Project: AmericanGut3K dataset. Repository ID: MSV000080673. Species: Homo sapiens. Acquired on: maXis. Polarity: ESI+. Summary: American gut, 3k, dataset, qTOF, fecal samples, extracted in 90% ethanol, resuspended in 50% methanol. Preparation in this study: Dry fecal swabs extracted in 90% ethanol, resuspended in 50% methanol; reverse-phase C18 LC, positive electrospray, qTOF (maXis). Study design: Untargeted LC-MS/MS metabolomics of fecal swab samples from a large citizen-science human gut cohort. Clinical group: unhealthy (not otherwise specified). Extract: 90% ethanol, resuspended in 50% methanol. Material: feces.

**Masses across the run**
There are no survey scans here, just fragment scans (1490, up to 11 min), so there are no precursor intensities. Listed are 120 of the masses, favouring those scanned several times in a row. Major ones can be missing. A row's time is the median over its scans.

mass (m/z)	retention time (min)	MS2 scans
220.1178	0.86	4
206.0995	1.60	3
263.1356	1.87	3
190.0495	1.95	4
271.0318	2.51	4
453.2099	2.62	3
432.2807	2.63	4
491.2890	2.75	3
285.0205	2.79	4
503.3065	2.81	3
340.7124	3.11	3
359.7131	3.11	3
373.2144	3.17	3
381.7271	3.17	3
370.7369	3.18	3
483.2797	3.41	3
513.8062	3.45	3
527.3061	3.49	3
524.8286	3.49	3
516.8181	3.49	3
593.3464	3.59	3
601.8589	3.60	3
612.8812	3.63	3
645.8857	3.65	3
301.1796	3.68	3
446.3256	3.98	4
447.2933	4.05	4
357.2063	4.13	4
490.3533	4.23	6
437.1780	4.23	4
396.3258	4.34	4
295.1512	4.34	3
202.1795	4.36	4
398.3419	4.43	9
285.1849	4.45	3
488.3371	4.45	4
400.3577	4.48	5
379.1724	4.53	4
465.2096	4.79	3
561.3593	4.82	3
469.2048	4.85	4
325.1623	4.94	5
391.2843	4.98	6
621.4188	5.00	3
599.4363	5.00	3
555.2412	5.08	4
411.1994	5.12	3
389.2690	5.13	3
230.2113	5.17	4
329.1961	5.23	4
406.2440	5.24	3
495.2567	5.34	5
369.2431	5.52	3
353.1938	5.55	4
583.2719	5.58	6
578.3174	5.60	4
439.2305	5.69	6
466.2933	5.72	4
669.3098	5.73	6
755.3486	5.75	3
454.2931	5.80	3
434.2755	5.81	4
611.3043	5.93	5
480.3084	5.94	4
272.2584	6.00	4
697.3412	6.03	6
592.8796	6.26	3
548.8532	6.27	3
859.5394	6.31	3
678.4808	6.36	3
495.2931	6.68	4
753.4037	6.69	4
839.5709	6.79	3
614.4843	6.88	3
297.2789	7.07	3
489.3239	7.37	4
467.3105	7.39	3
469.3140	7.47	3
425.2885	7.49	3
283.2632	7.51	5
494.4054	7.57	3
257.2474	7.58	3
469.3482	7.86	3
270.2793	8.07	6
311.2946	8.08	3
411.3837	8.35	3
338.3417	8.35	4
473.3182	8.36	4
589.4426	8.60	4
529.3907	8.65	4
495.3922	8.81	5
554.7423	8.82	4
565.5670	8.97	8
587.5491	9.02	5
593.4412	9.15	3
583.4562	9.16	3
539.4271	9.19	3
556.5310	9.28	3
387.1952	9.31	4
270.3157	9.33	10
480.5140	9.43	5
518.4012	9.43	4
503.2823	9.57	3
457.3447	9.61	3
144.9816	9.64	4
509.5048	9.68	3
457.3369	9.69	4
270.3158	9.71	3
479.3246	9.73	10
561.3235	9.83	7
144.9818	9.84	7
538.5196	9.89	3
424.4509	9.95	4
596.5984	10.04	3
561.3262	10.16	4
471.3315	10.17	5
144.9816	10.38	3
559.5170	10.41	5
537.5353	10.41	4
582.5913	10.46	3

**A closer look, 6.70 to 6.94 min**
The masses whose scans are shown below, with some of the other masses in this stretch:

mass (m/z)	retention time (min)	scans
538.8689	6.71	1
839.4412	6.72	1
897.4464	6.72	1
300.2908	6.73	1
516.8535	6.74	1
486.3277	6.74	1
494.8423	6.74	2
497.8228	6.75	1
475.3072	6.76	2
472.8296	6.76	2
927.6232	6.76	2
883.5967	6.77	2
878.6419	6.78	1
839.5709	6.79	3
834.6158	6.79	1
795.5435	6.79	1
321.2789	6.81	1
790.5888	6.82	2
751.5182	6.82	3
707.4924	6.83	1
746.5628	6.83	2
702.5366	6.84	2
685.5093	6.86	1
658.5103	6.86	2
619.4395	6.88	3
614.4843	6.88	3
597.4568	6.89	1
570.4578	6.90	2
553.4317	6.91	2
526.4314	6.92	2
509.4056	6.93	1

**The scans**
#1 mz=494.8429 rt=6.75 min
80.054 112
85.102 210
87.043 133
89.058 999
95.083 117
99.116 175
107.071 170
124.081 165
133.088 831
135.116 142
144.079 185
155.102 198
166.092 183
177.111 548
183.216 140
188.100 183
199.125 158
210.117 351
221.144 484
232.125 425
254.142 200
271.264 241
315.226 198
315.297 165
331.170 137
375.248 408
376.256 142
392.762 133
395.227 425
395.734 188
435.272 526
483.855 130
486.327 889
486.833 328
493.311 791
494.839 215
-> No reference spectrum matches. Formula: undetermined. Fragments with one fitting formula: 135.116 C10H15+, 99.116 C7H15+.

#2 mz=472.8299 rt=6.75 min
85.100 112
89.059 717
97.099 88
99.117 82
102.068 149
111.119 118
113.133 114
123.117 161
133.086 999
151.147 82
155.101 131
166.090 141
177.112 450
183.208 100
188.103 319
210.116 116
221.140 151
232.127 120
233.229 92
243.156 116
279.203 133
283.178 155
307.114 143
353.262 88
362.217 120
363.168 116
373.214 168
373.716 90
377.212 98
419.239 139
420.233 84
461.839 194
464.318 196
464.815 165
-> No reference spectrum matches. Formula: undetermined. Fragments with one fitting formula: 151.147 C11H19+, 123.117 C9H15+, 113.133 C8H17+, 99.117 C7H15+, 89.059 C4H9O2+.

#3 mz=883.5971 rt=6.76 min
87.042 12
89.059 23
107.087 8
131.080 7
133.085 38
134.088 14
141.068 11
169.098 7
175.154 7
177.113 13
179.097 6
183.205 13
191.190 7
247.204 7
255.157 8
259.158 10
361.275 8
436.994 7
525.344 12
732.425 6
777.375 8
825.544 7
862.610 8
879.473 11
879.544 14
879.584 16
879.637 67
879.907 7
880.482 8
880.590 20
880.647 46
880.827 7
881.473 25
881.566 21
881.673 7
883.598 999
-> Ion formula probably C43H88NaO16+. Another ion of the same compound would help confirm this.

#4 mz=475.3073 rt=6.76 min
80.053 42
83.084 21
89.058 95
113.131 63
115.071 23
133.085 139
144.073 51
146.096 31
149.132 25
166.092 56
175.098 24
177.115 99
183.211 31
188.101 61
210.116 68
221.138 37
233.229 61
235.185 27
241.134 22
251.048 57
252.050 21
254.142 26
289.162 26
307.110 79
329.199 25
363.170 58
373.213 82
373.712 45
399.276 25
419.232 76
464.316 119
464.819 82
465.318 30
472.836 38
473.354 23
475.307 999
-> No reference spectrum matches. Formula: undetermined. Fragments with one fitting formula: 149.132 C11H17+, 146.096 C10H12N+, 83.084 C6H11+.

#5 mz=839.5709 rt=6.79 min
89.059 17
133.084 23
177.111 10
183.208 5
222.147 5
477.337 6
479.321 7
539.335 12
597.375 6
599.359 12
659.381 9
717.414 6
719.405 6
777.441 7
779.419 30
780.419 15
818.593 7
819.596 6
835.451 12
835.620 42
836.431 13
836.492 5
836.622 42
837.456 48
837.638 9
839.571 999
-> Ion formula probably C41H84NaO15+. Another ion of the same compound would help confirm this.

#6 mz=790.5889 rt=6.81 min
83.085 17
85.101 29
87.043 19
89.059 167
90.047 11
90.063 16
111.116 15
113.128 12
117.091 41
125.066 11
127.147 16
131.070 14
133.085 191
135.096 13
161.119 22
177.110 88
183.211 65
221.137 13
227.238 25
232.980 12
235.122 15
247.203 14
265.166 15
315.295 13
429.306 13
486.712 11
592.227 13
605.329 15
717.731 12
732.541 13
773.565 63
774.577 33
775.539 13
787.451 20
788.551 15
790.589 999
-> Likely formula C39H80O14 ([M+NH4]+, ion C39H84NO14+). Estimated probability 0.75.
Chance of each structure for C39H80O14 [M+NH4]+: CCCCCCCCCCCCCOCCOCCOCCOCCOCCOCCOCCOCCOCCOCCOCCOCCOCCO (0.20) | CC(C)CCCCCCCCCCOCCOCCOCCOCCOCCOCCOCCOCCOCCOCCOCCOCCOCCO (0.03) | not listed (0.77)
Peak assignments: 83.085: C6H11+ | 85.101: C6H13+ | 87.043: C4H7O2+ | 89.059: C4H9O2+ | 111.116: C8H15+ | 117.091: C6H13O2+ | 127.147: C9H19+ | 131.070: C6H11O3+ | 133.085: C6H13O3+ | 161.119: C11H15N+• | 183.211: C13H27+ | 221.137: C10H21O5+ | 227.238: C15H31O+ | 773.565: C39H81O14+ loss of NH3 | 790.589: C39H84NO14+ precursor

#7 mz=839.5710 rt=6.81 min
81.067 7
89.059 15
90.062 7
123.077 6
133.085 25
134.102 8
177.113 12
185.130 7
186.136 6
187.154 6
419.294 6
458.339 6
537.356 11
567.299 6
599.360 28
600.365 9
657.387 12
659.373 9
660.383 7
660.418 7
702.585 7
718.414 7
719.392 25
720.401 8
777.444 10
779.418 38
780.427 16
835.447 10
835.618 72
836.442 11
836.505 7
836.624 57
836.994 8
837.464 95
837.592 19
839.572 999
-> Ion formula probably C41H84NaO15+. Another ion of the same compound would help confirm this.

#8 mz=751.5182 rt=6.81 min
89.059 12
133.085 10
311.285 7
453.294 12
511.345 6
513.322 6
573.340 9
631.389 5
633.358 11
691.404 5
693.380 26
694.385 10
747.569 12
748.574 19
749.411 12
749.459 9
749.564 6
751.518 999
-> Ion formula probably C37H76NaO13+. Another ion of the same compound would help confirm this.

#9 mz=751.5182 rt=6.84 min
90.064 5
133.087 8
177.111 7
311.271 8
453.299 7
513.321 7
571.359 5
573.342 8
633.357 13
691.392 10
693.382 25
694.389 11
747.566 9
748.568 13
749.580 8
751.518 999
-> Ion formula probably C37H76NaO13+. Another ion of the same compound would help confirm this.

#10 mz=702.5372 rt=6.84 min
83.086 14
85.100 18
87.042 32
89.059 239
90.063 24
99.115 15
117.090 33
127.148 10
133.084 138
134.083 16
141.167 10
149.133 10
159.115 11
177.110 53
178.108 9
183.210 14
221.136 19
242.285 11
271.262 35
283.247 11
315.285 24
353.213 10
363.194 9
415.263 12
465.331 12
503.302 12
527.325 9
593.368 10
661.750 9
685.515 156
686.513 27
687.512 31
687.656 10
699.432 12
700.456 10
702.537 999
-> Ion formula probably C35H76NO12+. A better scan would help confirm this.

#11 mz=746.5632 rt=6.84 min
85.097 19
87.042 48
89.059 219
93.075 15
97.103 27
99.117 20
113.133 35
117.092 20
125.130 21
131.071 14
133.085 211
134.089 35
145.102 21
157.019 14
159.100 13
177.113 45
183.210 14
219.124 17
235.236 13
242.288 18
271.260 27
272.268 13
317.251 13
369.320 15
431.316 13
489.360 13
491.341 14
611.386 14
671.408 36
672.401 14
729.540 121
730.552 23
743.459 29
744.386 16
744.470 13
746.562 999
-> Ion formula probably C37H80NO13+. A better scan would help confirm this. Estimated probability 0.73.
Chance of each structure for C37H76O13 [M+NH4]+: CCCCCCCCCCCCCOCCOCCOCCOCCOCCOCCOCCOCCOCCOCCOCCOCCO (0.19) | not listed (0.81)
Peak assignments: 89.059: C4H9O2+ | 99.117: C7H15+ | 113.133: C8H17+ | 131.071: C6H11O3+ | 133.085: C6H13O3+ | 183.210: C13H27+ | 746.562: C37H80NO13+ precursor

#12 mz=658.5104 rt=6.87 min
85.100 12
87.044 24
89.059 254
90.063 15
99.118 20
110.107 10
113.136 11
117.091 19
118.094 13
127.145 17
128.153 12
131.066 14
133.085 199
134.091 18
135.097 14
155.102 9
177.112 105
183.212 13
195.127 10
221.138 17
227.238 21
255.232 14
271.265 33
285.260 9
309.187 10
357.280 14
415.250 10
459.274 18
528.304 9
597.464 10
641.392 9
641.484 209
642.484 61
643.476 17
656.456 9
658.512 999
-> [M+NH4]+ of C33H68O11; a weak lead is C13-Alcohol-10-ethoxylate, CCCCCCCCCCCCCOCCOCCOCCOCCOCCOCCOCCOCCOCCOCCO or something close to it. Estimated probability 0.52. Likely class: Organooxygen compounds.
Chance of each structure for C33H68O11 [M+NH4]+: C13-Alcohol-10-ethoxylate, CCCCCCCCCCCCCOCCOCCOCCOCCOCCOCCOCCOCCOCCOCCO (0.40) | CC(C)CCCCCCCCCCOCCOCCOCCOCCOCCOCCOCCOCCOCCOCCO (0.07) | not listed (0.53)
Peak assignments: 85.100: C6H13+ | 87.044: C4H7O2+ | 89.059: C4H9O2+ | 99.118: C7H15+ | 117.091: C6H13O2+ | 133.085: C6H13O3+ | 177.112: C8H17O4+ | 221.138: C10H21O5+ | 227.238: C15H31O+ | 255.232: C16H31O2+ | 357.280: C24H37O2+ | 415.250: C18H39O10+ | 641.484: C33H69O11+ loss of NH3 | 658.512: C33H72NO11+ precursor

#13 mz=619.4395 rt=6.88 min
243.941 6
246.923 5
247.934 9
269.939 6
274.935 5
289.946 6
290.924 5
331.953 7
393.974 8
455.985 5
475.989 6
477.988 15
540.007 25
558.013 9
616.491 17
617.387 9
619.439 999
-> Ion formula C31H64NaO10+; adduct and structure open. Another ion of the same compound would help confirm this.

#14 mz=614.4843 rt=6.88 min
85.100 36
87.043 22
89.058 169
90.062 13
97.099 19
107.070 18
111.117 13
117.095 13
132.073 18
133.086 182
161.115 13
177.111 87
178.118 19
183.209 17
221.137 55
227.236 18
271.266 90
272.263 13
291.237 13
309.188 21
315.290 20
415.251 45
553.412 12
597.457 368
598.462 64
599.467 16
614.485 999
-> [M+NH4]+ of C31H64O10; a weak lead is CCCCCCCCCCCCCOCCOCCOCCOCCOCCOCCOCCOCCOCCO or something close to it. Estimated probability 0.51. Likely class: Organooxygen compounds.
Chance of each structure for C31H64O10 [M+NH4]+: CCCCCCCCCCCCCOCCOCCOCCOCCOCCOCCOCCOCCOCCO (0.37) | CC(C)CCCCCCCCCCOCCOCCOCCOCCOCCOCCOCCOCCOCCO (0.06) | CCCCCCCCCCC(C)COCCOCCOCCOCCOCCOCCOCCOCCOCCO (0.04) | not listed (0.53)
Peak assignments: 85.100: C6H13+ | 87.043: C4H7O2+ | 107.070: C4H11O3+ | 133.086: C6H13O3+ | 177.111: C8H17O4+ | 221.137: C10H21O5+ | 227.236: C15H31O+ | 309.188: C14H29O7+ | 315.290: C19H39O3+ | 415.251: C18H39O10+ | 597.457: C31H65O10+ loss of NH3 | 614.485: C31H68NO10+ precursor

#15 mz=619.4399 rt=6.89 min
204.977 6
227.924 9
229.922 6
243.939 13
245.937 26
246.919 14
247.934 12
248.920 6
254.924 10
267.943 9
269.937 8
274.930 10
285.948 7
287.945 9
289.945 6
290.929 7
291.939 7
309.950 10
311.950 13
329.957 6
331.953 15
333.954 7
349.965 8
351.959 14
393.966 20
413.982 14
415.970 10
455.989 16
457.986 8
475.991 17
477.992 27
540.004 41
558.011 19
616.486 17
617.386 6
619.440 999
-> Elutes with scan 14, and the two masses fit one molecule, C31H64O10, as [M+NH4]+ there and [M+Na]+ here. That would make the ion C31H64NaO10+.

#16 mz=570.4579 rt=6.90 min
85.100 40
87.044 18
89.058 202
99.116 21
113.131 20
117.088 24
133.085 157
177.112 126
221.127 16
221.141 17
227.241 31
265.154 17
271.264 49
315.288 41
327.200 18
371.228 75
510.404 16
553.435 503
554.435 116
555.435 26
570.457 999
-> Ion formula C29H64NO9+; adduct and structure open. A better scan would help confirm this.

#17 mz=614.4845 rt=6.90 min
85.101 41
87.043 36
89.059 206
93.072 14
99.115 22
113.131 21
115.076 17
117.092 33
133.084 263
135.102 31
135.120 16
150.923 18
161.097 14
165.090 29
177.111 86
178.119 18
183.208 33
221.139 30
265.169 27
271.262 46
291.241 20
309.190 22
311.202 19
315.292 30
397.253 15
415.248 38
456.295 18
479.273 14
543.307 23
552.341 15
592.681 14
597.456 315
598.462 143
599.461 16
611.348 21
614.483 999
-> Ion formula probably C31H68NO10+. A better scan would help confirm this. Estimated probability 0.73.
Chance of each structure for C31H64O10 [M+NH4]+: CCCCCCCCCCCCCOCCOCCOCCOCCOCCOCCOCCOCCOCCO (0.13) | CC(C)CCCCCCCCCCOCCOCCOCCOCCOCCOCCOCCOCCOCCO (0.05) | not listed (0.82)
Peak assignments: 85.101: C6H13+ | 89.059: C4H9O2+ | 165.090: C10H13O2+ | 177.111: C8H17O4+ | 221.139: C10H21O5+ | 271.262: C17H35O2+ | 309.190: C14H29O7+ | 311.202: C21H27O2+ | 597.456: C31H65O10+ loss of NH3 | 614.483: C31H68NO10+ precursor

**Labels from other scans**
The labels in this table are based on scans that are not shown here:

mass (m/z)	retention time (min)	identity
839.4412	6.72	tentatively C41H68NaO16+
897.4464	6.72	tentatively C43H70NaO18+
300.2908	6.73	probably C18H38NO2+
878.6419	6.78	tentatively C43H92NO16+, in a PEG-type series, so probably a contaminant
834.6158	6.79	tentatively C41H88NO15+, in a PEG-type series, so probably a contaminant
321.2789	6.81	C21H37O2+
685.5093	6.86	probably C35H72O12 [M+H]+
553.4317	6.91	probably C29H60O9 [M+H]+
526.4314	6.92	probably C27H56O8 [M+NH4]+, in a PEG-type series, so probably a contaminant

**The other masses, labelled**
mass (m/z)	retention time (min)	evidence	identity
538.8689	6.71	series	likely an ethoxylated polymer, in a series with steps of C2H4O
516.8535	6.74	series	likely an ethoxylated polymer, in a series with steps of C2H4O
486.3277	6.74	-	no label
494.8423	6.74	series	likely an ethoxylated polymer, in a series with steps of C2H4O
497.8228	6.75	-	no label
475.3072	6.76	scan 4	no label
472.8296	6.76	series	likely an ethoxylated polymer, in a series with steps of C2H4O
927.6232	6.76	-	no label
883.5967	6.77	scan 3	tentatively C43H88NaO16+
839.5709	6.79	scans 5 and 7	tentatively C41H84NaO15+
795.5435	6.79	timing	probably [M+Na]+ of the molecule that gives 790.5888 (C39H80O14), in a PEG-type series, so probably a contaminant
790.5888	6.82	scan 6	probably C39H80O14 [M+NH4]+, in a PEG-type series, so probably a contaminant
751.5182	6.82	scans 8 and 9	tentatively C37H76NaO13+
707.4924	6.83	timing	probably [M+Na]+ of the molecule that gives 685.5093 (C35H72O12)
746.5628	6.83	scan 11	tentatively C37H80NO13+, in a PEG-type series, so probably a contaminant
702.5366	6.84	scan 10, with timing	probably [M+NH4]+ of the molecule that gives 685.5093 (C35H72O12)
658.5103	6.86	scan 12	tentatively C13-Alcohol-10-ethoxylate or an isomer, C33H68O11 [M+NH4]+, usually a lab contaminant
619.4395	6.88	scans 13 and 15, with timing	probably [M+Na]+ of the molecule that gives 614.4843 (tentatively CCCCCCCCCCCCCOCCOCCOCCOCCOCCOCCOCCOCCOCCO or an isomer), usually a lab contaminant
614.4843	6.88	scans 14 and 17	tentatively CCCCCCCCCCCCCOCCOCCOCCOCCOCCOCCOCCOCCOCCO or an isomer, C31H64O10 [M+NH4]+, usually a lab contaminant
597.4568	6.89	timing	probably [M+H]+ of the molecule that gives 614.4843 (tentatively CCCCCCCCCCCCCOCCOCCOCCOCCOCCOCCOCCOCCOCCO or an isomer), usually a lab contaminant
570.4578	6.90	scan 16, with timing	probably [M+NH4]+ of the molecule that gives 553.4317 (C29H60O9)
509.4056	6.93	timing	probably [M+H]+ of the molecule that gives 526.4314 (C27H56O8), in a PEG-type series, so probably a contaminant

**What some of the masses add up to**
- At 6.82 min, 2 masses probably come from one molecule, C39H80O14, in a PEG-type series, so probably a contaminant: 790.5888 [M+NH4]+ and 795.5435 [M+Na]+.
- At 6.86 min, 3 masses probably come from one molecule, C35H72O12: 685.5093 [M+H]+, 707.4924 [M+Na]+ and 702.5366 [M+NH4]+.
- At 6.88 min, 3 masses probably come from one molecule, tentatively CCCCCCCCCCCCCOCCOCCOCCOCCOCCOCCOCCOCCOCCO or an isomer (C31H64O10), usually a lab contaminant: 614.4843 [M+NH4]+, 597.4568 [M+H]+ and 619.4395 [M+Na]+.
- At 6.91 min, 2 masses probably come from one molecule, C29H60O9: 553.4317 [M+H]+ and 570.4578 [M+NH4]+.
- At 6.92 min, 2 masses probably come from one molecule, C27H56O8, in a PEG-type series, so probably a contaminant: 526.4314 [M+NH4]+ and 509.4056 [M+H]+.